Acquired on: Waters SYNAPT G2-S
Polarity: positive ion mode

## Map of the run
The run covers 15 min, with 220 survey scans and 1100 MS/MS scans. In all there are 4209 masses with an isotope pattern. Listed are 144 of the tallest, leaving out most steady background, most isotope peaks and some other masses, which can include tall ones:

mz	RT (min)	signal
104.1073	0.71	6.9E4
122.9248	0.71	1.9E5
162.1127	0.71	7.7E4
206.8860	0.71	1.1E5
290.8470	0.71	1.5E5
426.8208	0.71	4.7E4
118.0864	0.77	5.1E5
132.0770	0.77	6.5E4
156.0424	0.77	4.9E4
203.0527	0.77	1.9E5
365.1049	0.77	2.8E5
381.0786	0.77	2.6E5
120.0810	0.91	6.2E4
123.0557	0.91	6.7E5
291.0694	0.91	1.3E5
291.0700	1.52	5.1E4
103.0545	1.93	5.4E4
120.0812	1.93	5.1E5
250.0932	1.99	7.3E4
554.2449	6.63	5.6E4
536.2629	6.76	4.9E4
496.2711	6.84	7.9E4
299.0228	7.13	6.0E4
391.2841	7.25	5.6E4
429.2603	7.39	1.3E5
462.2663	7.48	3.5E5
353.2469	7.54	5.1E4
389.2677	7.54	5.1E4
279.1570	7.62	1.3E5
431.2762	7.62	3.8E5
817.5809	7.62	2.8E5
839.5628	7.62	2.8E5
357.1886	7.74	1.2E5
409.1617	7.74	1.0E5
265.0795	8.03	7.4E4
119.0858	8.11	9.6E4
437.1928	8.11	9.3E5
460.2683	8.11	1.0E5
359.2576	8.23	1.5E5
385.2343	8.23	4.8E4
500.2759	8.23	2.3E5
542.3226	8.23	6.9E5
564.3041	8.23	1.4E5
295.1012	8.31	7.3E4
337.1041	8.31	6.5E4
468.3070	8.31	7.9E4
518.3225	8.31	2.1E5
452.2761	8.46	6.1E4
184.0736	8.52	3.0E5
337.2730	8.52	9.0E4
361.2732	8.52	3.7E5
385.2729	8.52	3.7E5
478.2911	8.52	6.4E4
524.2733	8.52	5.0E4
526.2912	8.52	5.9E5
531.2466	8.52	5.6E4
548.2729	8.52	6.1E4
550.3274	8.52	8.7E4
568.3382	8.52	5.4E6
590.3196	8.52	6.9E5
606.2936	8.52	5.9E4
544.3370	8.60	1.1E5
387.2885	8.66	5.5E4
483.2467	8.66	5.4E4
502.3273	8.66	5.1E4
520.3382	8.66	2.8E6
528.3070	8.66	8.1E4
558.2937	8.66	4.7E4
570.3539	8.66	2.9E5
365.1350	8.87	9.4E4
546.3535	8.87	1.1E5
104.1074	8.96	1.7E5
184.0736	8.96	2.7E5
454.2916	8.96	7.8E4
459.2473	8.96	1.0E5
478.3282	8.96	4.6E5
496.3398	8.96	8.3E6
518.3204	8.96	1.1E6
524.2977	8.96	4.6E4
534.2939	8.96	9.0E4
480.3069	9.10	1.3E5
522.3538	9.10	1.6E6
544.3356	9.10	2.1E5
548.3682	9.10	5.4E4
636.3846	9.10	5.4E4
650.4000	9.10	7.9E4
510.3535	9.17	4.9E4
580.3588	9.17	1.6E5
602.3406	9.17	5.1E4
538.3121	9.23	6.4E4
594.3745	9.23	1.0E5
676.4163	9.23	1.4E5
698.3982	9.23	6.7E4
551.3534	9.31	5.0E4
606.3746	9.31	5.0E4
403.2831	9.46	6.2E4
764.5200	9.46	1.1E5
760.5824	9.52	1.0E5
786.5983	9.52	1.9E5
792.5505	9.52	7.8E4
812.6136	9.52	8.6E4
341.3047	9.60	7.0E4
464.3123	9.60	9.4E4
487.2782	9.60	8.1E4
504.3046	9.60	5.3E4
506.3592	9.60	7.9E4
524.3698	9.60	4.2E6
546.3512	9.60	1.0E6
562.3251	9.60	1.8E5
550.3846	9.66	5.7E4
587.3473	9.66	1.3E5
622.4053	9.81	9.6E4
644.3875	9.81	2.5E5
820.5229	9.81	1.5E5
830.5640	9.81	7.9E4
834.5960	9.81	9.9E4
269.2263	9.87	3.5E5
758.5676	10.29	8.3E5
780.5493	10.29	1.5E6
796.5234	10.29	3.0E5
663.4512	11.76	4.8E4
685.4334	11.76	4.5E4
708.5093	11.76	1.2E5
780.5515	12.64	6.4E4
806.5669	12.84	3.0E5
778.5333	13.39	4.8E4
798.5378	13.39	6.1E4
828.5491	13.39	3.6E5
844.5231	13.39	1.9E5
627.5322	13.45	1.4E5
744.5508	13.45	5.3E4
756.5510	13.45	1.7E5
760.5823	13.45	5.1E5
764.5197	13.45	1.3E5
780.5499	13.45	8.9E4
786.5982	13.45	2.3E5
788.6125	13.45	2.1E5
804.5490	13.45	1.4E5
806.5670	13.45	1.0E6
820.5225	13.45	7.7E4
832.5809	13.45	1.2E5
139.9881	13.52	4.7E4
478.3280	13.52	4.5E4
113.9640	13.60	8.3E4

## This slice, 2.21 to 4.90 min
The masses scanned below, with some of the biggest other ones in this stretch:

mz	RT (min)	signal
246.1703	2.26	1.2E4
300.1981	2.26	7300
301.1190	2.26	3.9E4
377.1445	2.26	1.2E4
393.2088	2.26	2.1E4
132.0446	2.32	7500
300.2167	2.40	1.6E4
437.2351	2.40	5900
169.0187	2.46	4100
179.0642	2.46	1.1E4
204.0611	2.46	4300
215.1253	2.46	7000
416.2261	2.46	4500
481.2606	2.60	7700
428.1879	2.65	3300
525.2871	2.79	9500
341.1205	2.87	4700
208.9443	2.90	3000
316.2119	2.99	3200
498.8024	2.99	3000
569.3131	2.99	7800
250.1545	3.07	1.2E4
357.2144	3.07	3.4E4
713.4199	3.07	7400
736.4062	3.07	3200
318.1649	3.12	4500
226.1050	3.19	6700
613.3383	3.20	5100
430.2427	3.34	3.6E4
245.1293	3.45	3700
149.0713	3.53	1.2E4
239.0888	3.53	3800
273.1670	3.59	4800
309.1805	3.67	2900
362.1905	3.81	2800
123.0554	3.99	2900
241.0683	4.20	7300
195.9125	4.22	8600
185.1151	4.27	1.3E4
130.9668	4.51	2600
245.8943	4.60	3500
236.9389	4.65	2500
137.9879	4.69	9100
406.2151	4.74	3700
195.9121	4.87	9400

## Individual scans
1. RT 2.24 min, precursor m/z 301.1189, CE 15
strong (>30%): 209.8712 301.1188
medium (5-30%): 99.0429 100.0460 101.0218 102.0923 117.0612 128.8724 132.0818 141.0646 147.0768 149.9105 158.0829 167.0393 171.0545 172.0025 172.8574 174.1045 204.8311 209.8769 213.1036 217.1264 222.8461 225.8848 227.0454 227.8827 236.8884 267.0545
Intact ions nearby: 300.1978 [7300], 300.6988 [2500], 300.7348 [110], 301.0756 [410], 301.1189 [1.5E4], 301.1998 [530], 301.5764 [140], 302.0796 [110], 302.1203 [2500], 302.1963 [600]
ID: Unassigned.

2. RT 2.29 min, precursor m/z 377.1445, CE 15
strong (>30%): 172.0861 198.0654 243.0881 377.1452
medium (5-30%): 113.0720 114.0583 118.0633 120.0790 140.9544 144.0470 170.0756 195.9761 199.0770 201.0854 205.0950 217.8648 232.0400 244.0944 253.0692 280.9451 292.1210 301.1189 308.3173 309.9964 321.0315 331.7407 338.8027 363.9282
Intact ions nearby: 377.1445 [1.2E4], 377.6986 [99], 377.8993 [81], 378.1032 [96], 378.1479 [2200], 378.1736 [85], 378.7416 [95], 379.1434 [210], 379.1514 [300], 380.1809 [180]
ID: Likely Riboflavin, Cc1cc2nc3c(=O)[nH]c(=O)nc-3n(CC(O)C(O)C(O)CO)c2cc1C (C17H20N4O6, [M+H]+). Estimated probability 0.73. Class: Pteridines and derivatives. A better scan would help confirm this.
Peaks:
113.0720 C5H9N2O+
301.1189 C16H17N2O4+ (CH4N2O2 lost)
377.1452 precursor
Chance of each structure for C17H20N4O6 [M+H]+:
Riboflavin, Cc1cc2nc3c(=O)[nH]c(=O)nc-3n(CC(O)C(O)C(O)CO)c2cc1C: 73%
Cc1cc2nc(-c3nnco3)c(=O)n(CC(O)C(O)C(O)CO)c2cc1C: 5%
Cc1cc2nc3[nH]c(=O)n(CC(O)C(O)C(O)CO)c(=O)c3nc2cc1C: 4%
other: 18%

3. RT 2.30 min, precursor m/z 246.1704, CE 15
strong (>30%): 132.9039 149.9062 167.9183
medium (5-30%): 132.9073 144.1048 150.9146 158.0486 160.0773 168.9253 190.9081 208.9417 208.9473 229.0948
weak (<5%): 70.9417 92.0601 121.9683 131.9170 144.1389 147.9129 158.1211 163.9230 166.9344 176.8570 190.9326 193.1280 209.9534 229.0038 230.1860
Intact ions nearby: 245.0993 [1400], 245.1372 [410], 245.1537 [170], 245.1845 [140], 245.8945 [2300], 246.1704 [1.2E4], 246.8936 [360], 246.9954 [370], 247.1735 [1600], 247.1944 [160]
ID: Best ion formula, uncertain: C12H24NO4+. A better scan would help confirm this. Much of the strong signal is not assigned to this ion.

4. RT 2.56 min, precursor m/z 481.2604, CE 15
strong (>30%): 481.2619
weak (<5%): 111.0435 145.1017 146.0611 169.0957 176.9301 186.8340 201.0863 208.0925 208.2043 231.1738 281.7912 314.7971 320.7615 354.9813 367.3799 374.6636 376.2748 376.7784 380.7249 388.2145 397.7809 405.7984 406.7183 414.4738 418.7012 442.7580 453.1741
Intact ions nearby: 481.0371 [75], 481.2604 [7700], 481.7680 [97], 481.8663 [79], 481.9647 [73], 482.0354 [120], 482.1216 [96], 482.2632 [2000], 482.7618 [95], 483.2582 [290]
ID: Best ion formula, uncertain: C20H42NaO11+. This ion alone may not settle the call.

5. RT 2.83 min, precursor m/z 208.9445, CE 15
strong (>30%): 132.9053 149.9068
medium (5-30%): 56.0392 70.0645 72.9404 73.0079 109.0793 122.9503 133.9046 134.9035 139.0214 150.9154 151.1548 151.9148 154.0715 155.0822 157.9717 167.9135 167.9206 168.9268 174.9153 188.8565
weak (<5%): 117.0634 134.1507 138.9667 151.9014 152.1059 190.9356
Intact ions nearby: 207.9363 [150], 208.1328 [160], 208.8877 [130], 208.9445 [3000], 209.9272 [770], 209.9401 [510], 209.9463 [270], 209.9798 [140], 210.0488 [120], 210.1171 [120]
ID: Likely inorganic or metal-containing ion. Estimated probability 0.80.

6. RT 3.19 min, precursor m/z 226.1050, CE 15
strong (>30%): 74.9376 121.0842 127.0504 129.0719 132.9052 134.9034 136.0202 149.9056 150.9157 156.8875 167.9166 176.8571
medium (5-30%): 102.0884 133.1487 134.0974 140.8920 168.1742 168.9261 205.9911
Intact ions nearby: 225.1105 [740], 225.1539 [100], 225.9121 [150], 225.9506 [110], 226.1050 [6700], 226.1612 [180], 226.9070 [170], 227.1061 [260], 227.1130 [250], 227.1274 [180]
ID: No confident match or formula.

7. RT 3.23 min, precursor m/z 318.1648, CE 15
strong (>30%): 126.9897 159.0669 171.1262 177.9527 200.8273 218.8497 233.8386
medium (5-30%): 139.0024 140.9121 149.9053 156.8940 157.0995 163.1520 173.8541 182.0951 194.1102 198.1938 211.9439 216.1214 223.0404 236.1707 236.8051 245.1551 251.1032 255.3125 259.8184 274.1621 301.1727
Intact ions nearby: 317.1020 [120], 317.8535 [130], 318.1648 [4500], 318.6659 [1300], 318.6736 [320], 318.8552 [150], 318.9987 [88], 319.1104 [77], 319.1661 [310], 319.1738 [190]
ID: Unknown.

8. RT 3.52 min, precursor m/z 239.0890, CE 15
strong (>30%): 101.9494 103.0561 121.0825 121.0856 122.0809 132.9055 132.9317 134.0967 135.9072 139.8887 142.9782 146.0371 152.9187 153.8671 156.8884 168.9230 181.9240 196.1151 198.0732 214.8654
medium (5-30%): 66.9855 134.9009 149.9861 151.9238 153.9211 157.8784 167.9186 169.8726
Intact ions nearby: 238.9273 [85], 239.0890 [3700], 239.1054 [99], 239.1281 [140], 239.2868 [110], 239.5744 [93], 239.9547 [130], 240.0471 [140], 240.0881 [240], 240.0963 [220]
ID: No confident match or formula.

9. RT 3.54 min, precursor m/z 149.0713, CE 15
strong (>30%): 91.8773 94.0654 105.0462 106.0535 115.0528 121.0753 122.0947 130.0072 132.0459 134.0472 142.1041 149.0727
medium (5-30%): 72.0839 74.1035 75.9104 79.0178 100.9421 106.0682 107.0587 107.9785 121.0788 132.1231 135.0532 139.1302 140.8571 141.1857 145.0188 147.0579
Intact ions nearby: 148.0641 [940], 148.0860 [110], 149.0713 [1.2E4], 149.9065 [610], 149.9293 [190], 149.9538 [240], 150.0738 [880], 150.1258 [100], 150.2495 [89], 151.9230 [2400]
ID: The ion is C8H9N2O+. A better scan would help confirm this.

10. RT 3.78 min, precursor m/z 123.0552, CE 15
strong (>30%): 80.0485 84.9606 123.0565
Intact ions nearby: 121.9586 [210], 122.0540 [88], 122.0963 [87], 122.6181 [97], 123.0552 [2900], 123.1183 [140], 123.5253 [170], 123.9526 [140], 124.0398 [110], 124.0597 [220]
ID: Best ion formula, uncertain: C6H7N2O+. A better scan would help confirm this.

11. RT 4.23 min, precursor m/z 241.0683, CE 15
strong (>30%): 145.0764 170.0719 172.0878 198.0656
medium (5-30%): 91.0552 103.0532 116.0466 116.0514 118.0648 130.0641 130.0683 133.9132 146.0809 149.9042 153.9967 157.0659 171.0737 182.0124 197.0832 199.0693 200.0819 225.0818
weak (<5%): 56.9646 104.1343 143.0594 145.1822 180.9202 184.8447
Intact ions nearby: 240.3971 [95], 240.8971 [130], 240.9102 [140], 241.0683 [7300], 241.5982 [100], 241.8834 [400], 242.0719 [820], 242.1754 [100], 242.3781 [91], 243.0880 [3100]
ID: No confident match or formula.

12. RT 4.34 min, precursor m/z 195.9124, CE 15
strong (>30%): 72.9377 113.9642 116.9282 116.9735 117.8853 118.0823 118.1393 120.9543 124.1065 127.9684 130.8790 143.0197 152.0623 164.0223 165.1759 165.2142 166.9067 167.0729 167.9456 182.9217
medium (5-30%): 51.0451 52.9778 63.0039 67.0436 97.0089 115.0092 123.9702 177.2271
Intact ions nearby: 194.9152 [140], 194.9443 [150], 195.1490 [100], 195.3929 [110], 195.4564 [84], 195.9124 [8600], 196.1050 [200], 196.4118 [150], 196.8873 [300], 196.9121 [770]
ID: Likely inorganic or metal-containing ion. A better scan would help confirm this. Estimated probability 0.77.

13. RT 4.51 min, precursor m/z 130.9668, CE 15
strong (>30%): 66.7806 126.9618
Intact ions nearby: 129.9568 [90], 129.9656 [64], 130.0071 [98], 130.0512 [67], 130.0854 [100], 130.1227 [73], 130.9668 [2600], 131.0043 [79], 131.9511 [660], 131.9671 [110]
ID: Likely inorganic or metal-containing ion. A better scan would help confirm this. Estimated probability 0.78.

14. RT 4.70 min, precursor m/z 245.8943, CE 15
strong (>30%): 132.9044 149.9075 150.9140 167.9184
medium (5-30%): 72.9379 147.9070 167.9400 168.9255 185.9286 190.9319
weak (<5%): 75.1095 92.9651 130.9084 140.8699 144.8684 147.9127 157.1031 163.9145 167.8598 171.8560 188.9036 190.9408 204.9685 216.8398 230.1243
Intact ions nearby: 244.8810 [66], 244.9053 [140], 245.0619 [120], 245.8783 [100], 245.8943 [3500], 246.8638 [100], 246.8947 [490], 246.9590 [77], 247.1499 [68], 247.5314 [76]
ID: Likely inorganic or metal-containing ion. Estimated probability 0.80.

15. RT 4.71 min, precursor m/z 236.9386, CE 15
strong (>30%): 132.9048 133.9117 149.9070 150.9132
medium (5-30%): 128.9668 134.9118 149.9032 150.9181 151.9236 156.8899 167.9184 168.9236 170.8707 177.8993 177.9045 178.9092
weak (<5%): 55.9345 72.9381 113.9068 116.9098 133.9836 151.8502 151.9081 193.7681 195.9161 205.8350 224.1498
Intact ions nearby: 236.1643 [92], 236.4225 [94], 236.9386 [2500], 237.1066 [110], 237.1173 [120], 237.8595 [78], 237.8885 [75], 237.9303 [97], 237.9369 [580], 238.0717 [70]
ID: Likely inorganic or metal-containing ion. Estimated probability 0.80.

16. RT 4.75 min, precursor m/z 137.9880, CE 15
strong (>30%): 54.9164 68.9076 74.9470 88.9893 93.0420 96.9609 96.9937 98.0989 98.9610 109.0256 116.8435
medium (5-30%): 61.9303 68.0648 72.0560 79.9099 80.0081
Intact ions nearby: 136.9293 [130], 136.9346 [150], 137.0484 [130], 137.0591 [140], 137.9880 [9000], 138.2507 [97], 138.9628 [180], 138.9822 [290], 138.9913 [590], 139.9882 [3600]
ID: Likely inorganic or metal-containing ion. A better scan would help confirm this. Estimated probability 0.78.

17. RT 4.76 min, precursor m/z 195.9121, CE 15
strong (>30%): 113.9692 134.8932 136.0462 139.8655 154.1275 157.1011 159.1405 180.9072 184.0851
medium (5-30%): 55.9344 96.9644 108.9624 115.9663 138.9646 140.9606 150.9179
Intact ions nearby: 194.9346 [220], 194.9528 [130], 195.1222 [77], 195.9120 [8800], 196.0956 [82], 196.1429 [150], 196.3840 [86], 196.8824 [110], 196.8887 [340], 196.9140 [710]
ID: Likely inorganic or metal-containing ion. A better scan would help confirm this. Estimated probability 0.78.

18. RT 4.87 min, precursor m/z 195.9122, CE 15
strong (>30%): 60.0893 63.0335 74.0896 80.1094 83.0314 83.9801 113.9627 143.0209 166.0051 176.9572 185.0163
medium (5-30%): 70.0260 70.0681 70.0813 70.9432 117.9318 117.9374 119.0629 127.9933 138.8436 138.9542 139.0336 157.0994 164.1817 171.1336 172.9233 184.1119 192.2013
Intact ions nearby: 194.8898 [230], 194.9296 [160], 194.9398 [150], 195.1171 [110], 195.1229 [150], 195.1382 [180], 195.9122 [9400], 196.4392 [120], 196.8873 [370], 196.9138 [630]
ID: Likely inorganic or metal-containing ion. A better scan would help confirm this. Estimated probability 0.78.

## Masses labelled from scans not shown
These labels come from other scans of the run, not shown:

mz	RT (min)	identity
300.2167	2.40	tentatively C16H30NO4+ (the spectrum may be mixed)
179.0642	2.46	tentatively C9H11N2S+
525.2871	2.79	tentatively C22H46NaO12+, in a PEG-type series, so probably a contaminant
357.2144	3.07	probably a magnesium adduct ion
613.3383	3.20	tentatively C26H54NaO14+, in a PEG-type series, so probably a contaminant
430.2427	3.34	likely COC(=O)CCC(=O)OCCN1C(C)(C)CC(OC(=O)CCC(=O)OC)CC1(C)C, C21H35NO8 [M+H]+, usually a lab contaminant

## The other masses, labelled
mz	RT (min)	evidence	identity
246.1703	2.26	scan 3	tentatively C12H24NO4+ (the spectrum may be mixed)
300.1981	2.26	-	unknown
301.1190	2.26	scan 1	unknown
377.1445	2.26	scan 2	likely Riboflavin, C17H20N4O6 [M+H]+
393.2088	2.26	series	likely a PEG-type polymer or detergent, in a series with steps of C2H4O
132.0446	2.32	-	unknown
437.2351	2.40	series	likely a PEG-type polymer or detergent, in a series with steps of C2H4O
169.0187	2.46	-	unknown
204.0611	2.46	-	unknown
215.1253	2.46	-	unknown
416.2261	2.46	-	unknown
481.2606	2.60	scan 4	tentatively C20H42NaO11+, in a PEG-type series, so probably a contaminant
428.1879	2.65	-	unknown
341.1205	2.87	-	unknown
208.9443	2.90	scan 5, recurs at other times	probably an inorganic or metal-containing ion (perhaps background, or a peak's tail)
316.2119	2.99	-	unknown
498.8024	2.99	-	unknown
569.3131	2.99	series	likely a PEG-type polymer or detergent, in a series with steps of C2H4O
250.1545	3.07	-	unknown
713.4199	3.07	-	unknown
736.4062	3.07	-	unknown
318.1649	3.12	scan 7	unknown
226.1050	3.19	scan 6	unknown
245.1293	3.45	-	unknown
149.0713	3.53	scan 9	probably C8H9N2O+
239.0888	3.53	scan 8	unknown
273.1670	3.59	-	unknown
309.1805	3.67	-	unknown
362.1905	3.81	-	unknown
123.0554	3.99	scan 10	tentatively C6H7N2O+
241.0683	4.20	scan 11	unknown
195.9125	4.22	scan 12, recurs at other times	probably an inorganic or metal-containing ion (perhaps background, or a peak's tail)
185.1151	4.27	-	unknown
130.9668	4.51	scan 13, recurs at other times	probably an inorganic or metal-containing ion (perhaps background, or a peak's tail)
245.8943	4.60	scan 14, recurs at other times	probably an inorganic or metal-containing ion (perhaps background, or a peak's tail)
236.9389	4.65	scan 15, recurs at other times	probably an inorganic or metal-containing ion (perhaps background, or a peak's tail)
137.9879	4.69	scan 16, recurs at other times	probably an inorganic or metal-containing ion (perhaps background, or a peak's tail)
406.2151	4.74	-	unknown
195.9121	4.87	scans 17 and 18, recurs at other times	probably an inorganic or metal-containing ion (perhaps background, or a peak's tail)